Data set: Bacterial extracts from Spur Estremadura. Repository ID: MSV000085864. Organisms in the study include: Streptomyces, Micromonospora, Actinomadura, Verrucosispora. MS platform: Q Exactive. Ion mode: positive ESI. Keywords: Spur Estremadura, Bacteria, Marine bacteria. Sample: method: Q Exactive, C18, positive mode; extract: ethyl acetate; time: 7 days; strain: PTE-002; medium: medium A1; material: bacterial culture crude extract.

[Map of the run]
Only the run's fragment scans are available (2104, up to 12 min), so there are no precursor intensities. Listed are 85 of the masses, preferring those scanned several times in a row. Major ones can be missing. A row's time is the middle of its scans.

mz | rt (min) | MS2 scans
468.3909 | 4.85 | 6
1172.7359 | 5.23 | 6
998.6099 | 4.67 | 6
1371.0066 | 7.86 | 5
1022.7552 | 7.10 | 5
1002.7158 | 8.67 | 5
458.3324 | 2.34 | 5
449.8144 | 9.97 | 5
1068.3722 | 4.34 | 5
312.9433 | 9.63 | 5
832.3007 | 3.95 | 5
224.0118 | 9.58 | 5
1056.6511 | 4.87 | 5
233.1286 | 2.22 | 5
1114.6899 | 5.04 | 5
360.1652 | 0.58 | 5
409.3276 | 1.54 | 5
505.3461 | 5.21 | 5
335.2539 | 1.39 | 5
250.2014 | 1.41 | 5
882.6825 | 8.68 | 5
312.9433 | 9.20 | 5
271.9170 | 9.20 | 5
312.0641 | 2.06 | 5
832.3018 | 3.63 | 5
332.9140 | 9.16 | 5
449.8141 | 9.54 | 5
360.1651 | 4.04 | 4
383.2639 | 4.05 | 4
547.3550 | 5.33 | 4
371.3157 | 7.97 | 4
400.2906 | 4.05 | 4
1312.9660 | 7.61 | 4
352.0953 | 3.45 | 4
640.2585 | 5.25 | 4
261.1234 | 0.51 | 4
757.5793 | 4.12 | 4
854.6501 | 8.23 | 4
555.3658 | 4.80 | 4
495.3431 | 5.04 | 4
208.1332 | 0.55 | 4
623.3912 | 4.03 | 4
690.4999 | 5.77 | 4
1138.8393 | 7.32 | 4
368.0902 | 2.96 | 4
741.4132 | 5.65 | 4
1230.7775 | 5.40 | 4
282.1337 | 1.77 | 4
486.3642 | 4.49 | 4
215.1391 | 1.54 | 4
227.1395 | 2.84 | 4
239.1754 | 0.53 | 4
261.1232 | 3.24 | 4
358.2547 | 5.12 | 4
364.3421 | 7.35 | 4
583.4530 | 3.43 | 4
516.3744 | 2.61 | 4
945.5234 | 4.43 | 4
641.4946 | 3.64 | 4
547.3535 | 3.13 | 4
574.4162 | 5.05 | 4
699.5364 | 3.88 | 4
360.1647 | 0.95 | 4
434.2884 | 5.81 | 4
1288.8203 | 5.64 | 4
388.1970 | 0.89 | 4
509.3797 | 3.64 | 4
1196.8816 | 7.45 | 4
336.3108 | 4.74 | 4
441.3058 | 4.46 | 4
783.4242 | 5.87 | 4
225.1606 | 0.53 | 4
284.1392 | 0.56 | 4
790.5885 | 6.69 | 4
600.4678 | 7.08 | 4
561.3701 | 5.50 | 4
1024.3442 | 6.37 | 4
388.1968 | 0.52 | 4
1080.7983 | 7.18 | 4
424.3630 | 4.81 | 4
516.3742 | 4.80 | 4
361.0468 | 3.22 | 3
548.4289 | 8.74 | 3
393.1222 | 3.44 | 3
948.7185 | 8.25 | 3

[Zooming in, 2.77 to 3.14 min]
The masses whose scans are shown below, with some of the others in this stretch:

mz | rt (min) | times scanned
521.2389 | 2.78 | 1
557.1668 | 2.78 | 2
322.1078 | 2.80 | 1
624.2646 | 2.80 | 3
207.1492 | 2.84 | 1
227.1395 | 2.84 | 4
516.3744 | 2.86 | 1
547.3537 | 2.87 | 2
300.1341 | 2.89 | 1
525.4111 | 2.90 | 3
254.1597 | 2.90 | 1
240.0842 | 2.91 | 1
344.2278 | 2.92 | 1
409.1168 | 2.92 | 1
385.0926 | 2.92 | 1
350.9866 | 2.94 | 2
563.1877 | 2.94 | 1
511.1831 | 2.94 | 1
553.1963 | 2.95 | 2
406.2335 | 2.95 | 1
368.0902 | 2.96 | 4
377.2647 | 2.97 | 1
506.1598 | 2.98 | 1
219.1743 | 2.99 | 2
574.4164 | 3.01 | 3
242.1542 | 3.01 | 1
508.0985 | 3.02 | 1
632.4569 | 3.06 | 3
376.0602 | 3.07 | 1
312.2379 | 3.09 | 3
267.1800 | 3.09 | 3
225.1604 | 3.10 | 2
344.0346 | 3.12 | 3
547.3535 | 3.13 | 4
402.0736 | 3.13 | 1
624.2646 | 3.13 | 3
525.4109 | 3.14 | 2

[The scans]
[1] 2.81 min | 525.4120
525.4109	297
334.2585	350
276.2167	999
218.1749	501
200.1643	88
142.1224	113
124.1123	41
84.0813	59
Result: Likely formula C26H56N2O8 ([M+H]+, ion C26H57N2O8+). (p = 0.80). Class: Organooxygen compounds.
Possible structures for C26H56N2O8 [M+H]+ (probability): CC(O)COC(C)CN(CCN(CC(C)OCC(C)O)CC(C)OCC(C)O)CC(C)OCC(C)O (48%) | CC(CO)OCC(C)N(CCN(CC(C)OC(C)CO)C(C)COC(C)CO)CC(C)OC(C)CO (4%) | other (48%)
Annotated peaks: m/z 84.0813 C5H10N+ | m/z 124.1123 C8H14N+ | m/z 142.1224 C8H16NO+ | m/z 200.1643 C11H22NO2+ | m/z 218.1749 C11H24NO3+ | m/z 276.2167 C14H30NO4+ | m/z 334.2585 C17H36NO5+ (C9H21NO3 lost) | m/z 525.4109 C26H57N2O8+ (precursor)

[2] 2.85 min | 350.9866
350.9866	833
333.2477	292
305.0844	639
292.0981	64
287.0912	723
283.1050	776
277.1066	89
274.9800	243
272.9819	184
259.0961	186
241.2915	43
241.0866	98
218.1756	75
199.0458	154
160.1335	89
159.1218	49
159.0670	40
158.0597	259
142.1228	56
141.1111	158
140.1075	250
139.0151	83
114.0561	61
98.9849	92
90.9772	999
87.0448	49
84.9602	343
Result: Fragments with one fitting formula: 142.1228 C8H16NO+, 140.1075 C8H14NO+.

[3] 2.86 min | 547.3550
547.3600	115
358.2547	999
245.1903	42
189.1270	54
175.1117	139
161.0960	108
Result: Formula candidates: C31H51N2O4S+ 0.22.

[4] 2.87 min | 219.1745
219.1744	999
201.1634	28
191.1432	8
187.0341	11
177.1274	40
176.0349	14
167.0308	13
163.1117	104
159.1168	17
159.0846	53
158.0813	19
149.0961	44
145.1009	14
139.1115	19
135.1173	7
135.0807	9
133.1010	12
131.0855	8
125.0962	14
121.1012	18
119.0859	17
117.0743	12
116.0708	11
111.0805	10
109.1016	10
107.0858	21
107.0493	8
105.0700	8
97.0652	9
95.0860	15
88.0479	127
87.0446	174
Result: The ion is C15H23O+.

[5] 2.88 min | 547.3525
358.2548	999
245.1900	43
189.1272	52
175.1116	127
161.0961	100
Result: Formula candidates: C34H47N2O4+ 0.48.

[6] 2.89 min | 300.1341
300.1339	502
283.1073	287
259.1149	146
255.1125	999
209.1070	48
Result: Likely formula C16H17N3O3 ([M+H]+, ion C16H18N3O3+). (p = 0.90).
Annotated peaks: m/z 209.1070 C14H13N2+ (C2H5NO3 lost) | m/z 255.1125 C15H15N2O2+ (CH3NO lost) | m/z 283.1073 C16H15N2O3+ (NH3 lost) | m/z 300.1339 C16H18N3O3+ (precursor)

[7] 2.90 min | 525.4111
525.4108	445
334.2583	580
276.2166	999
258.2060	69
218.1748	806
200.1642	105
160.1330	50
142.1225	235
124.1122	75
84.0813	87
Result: Likely formula C26H56N2O8 ([M+H]+, ion C26H57N2O8+). (p = 0.80). Class: Organooxygen compounds.
Possible structures for C26H56N2O8 [M+H]+ (probability): CC(O)COC(C)CN(CCN(CC(C)OCC(C)O)CC(C)OCC(C)O)CC(C)OCC(C)O (48%) | CC(CO)OCC(C)N(CCN(CC(C)OC(C)CO)C(C)COC(C)CO)CC(C)OC(C)CO (4%) | other (48%)
Annotated peaks: m/z 84.0813 C5H10N+ | m/z 124.1122 C8H14N+ | m/z 142.1225 C8H16NO+ | m/z 160.1330 C8H18NO2+ | m/z 200.1642 C11H22NO2+ | m/z 218.1748 C11H24NO3+ | m/z 258.2060 C14H28NO3+ | m/z 276.2166 C14H30NO4+ | m/z 334.2583 C17H36NO5+ (C9H21NO3 lost) | m/z 525.4108 C26H57N2O8+ (precursor)

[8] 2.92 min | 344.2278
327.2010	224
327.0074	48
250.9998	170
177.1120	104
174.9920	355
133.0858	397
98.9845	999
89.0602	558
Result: The ion is C14H34NO8+. This scan alone may not settle the call. Much of the strong signal is not assigned to this ion.

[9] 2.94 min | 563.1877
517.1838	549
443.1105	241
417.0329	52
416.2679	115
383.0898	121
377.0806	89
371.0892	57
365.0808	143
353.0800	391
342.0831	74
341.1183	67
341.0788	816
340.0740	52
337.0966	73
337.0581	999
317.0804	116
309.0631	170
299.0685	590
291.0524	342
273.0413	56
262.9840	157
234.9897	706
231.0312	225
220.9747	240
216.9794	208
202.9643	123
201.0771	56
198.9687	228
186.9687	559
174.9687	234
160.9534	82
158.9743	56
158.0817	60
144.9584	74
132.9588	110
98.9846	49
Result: Losses from the precursor: CH2O2 to 517.1838. Fragments with one fitting formula: 158.0817 C7H12NO3+.

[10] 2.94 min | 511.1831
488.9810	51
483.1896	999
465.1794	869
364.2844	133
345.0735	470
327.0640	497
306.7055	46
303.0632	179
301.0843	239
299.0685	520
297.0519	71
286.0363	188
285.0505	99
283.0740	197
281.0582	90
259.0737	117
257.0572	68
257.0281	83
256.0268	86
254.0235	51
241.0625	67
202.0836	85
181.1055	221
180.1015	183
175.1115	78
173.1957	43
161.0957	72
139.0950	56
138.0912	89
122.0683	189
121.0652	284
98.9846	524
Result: Losses from the precursor: CO to 483.1896, CH2O2 to 465.1794. Fragments with one fitting formula: 121.0652 C8H9O+.

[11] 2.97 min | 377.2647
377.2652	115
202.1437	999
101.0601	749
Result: Formula candidates: C18H37N2O6+ 0.76. If C18H37N2O6+: peaks explained: 202.1437 C10H20NO3+, 101.0601 C5H9O2+.

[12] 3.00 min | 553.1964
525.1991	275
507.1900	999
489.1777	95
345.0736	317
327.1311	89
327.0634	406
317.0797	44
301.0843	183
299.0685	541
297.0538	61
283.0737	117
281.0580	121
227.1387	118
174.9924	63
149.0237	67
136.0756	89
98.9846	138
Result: Losses from the precursor: CH2O2 to 507.1900. Fragments with one fitting formula: 136.0756 C8H10NO+.

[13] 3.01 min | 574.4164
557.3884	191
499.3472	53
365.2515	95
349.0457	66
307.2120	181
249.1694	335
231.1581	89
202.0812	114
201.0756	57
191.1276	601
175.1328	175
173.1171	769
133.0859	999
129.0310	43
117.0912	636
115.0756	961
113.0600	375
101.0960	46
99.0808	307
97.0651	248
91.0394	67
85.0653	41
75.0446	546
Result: Likely formula C27H56O11 ([M+NH4]+, ion C27H60NO11+). (p = 0.95).
Annotated peaks: m/z 75.0446 C3H7O2+ | m/z 85.0653 C5H9O+ | m/z 91.0394 C3H7O3+ | m/z 97.0651 C6H9O+ | m/z 99.0808 C6H11O+ | m/z 101.0960 C6H13O+ | m/z 113.0600 C6H9O2+ | m/z 115.0756 C6H11O2+ | m/z 117.0912 C6H13O2+ | m/z 133.0859 C6H13O3+ | m/z 173.1171 C9H17O3+ | m/z 175.1328 C9H19O3+ | m/z 191.1276 C9H19O4+ | m/z 201.0756 C9H13O5+ | m/z 231.1581 C12H23O4+ | m/z 249.1694 C12H25O5+ | m/z 307.2120 C15H31O6+ | m/z 499.3472 C24H51O10+ (C3H9NO lost) | m/z 557.3884 C27H57O11+ (NH3 lost)

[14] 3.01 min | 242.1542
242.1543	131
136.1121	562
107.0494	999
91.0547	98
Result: The ion is C16H20NO+. (p = 1.00). Class: Benzene and substituted derivatives.
Annotated peaks: m/z 91.0547 C7H7+ (C9H13NO lost) | m/z 107.0494 C7H7O+ (C9H13N lost) | m/z 136.1121 C9H14N+ (C7H6O lost) | m/z 242.1543 C16H20NO+ (precursor)

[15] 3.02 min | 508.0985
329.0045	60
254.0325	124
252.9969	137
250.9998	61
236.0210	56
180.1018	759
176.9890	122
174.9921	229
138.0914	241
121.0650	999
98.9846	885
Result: Fragments with one fitting formula: 138.0914 C8H12NO+, 121.0650 C8H9O+.

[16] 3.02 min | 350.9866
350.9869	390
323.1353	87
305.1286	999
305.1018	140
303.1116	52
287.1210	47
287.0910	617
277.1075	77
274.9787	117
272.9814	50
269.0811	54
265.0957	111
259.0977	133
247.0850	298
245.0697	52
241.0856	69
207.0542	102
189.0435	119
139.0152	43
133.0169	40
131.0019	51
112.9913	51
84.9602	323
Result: Best ion formula, uncertain: C9H18Cl3NaO4P+. The selected precursor is its M+2 isotope peak.

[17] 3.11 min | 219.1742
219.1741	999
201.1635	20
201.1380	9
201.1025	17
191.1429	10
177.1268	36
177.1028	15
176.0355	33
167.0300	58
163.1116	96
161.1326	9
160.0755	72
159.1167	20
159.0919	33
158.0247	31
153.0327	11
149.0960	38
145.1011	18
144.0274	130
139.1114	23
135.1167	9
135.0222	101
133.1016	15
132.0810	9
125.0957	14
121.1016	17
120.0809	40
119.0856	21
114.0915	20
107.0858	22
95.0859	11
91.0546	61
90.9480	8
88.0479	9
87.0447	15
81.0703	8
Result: Losses from the precursor: H2O to 201.1635, C3H6 to 177.1268, C4H8 to 163.1116. Fragments with one fitting formula: 161.1326 C12H17+, 159.1167 C12H15+, 145.1011 C11H13+, 135.1167 C10H15+, 133.1016 C10H13+, 121.1016 C9H13+, 119.0856 C9H11+, 107.0858 C8H11+, 95.0859 C7H11+, 91.0546 C7H7+, 81.0703 C6H9+. Commonly read as 91.0546 (benzyl or tropylium), though other structures fit.

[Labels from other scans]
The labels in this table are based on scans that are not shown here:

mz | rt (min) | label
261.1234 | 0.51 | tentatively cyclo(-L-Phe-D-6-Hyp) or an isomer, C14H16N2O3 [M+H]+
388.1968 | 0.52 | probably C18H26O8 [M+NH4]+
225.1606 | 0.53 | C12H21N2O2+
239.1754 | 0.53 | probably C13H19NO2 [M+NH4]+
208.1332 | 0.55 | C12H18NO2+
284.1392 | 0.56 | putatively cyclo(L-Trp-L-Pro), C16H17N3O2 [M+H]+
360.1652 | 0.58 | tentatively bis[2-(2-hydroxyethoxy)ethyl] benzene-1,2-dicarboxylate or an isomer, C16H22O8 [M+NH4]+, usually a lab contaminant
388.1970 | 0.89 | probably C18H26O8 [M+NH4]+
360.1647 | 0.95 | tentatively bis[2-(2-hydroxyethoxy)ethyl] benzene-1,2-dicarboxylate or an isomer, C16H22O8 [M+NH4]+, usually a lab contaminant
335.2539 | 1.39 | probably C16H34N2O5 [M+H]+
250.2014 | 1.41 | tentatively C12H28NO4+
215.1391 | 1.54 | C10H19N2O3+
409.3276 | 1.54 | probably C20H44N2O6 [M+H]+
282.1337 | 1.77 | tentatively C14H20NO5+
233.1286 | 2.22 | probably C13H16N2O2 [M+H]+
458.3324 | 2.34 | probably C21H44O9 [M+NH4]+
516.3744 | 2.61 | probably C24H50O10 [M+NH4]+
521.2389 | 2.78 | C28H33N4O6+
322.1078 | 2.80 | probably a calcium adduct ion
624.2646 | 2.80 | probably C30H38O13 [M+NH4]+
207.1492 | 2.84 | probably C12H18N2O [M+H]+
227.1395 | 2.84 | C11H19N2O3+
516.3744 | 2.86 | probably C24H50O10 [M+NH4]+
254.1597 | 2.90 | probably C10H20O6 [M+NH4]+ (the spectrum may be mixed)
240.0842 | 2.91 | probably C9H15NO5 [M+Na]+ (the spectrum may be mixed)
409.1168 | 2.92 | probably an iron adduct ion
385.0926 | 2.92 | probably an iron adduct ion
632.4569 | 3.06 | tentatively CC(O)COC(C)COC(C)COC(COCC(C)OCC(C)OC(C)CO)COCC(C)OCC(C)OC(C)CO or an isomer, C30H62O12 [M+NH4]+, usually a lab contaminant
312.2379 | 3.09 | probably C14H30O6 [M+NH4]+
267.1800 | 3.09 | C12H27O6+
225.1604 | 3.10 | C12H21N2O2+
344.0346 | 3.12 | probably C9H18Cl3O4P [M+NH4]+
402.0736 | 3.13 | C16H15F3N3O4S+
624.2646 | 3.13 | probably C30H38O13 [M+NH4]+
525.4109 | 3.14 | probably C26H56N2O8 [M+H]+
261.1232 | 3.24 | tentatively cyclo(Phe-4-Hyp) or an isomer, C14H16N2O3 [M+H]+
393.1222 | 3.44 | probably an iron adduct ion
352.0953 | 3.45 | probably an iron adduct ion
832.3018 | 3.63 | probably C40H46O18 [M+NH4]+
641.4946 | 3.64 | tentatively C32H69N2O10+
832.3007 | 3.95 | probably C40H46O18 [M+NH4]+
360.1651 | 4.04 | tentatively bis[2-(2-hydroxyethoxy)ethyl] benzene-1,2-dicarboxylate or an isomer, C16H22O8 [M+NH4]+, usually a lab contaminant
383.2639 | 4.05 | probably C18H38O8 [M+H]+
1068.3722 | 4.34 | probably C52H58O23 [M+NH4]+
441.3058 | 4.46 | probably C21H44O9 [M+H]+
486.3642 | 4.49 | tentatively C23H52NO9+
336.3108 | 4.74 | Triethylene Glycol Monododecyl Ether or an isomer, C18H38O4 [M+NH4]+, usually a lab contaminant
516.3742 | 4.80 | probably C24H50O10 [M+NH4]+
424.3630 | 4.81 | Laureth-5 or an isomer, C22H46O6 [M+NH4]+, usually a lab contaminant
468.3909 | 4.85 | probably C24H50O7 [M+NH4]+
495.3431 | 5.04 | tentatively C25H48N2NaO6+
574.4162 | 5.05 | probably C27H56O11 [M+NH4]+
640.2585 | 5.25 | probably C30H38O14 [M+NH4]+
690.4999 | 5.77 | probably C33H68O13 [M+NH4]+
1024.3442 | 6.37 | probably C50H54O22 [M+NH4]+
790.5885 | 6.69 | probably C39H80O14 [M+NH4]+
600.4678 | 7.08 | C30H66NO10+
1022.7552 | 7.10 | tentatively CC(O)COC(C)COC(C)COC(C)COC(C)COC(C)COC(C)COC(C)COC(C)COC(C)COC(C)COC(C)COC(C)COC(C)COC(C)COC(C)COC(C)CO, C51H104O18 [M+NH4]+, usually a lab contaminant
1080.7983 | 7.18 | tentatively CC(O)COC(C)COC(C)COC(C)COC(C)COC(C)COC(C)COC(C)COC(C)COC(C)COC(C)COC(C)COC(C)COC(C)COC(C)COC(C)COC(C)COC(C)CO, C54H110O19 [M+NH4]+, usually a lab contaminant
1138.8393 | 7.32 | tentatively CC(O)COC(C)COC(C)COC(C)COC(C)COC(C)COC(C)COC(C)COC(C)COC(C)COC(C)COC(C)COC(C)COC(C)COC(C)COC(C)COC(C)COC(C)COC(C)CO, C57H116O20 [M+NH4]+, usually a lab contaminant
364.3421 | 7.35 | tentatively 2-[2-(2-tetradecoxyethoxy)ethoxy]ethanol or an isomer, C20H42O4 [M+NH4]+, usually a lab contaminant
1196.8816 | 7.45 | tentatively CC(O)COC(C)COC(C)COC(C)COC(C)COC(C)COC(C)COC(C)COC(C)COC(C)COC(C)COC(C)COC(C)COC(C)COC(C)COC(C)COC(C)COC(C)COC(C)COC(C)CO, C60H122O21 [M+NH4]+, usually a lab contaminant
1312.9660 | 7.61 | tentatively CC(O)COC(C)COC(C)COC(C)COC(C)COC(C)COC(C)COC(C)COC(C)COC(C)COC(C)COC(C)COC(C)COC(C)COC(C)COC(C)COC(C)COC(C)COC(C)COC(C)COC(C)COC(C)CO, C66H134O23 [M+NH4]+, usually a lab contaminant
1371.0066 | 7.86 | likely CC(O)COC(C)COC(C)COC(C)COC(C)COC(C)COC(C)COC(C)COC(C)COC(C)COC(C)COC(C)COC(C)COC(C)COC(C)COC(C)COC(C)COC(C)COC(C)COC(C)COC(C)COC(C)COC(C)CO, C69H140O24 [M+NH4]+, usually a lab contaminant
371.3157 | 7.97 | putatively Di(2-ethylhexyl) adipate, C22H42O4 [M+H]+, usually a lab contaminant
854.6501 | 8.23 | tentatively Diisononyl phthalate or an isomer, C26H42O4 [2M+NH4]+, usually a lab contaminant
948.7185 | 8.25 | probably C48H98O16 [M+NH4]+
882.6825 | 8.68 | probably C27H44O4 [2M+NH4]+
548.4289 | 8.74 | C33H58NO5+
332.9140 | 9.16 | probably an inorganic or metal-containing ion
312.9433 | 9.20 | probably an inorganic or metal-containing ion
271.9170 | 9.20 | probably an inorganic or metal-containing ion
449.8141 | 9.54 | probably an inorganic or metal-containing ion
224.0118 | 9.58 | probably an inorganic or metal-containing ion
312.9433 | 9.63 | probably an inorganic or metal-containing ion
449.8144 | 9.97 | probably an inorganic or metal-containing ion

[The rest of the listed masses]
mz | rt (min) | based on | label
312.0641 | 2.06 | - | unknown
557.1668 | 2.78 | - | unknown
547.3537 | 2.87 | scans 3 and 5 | unknown
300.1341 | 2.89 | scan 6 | probably C16H17N3O3 [M+H]+
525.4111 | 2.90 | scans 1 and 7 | probably C26H56N2O8 [M+H]+
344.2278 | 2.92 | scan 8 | probably C14H34NO8+ (the spectrum may be mixed)
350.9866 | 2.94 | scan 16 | perhaps an isotope peak of C9H18Cl3NaO4P+
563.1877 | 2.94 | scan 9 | unknown
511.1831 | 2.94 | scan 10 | unknown
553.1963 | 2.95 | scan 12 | unknown
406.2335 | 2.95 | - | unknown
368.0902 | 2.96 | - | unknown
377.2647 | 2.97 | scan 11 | unknown
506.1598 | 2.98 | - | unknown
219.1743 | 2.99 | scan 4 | probably C15H23O+
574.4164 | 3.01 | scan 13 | probably C27H56O11 [M+NH4]+
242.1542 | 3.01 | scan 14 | C16H20NO+
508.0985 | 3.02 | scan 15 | unknown
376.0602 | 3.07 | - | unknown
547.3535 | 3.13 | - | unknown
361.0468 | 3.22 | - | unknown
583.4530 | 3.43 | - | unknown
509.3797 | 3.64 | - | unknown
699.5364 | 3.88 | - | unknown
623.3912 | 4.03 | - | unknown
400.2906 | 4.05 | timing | probably [M+NH4]+ of the molecule that gives 383.2639 (C18H38O8)
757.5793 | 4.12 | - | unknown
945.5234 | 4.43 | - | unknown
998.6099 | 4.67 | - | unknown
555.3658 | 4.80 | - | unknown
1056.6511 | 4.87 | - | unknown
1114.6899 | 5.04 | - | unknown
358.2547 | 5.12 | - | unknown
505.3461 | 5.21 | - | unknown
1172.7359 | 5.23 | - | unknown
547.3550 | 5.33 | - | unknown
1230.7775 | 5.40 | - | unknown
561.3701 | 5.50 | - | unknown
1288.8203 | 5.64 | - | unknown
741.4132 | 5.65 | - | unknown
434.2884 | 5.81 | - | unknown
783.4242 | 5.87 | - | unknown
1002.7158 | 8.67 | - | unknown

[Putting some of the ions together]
- At 4.05 min, 2 masses probably come from one molecule, C18H38O8: 383.2639 [M+H]+ and 400.2906 [M+NH4]+.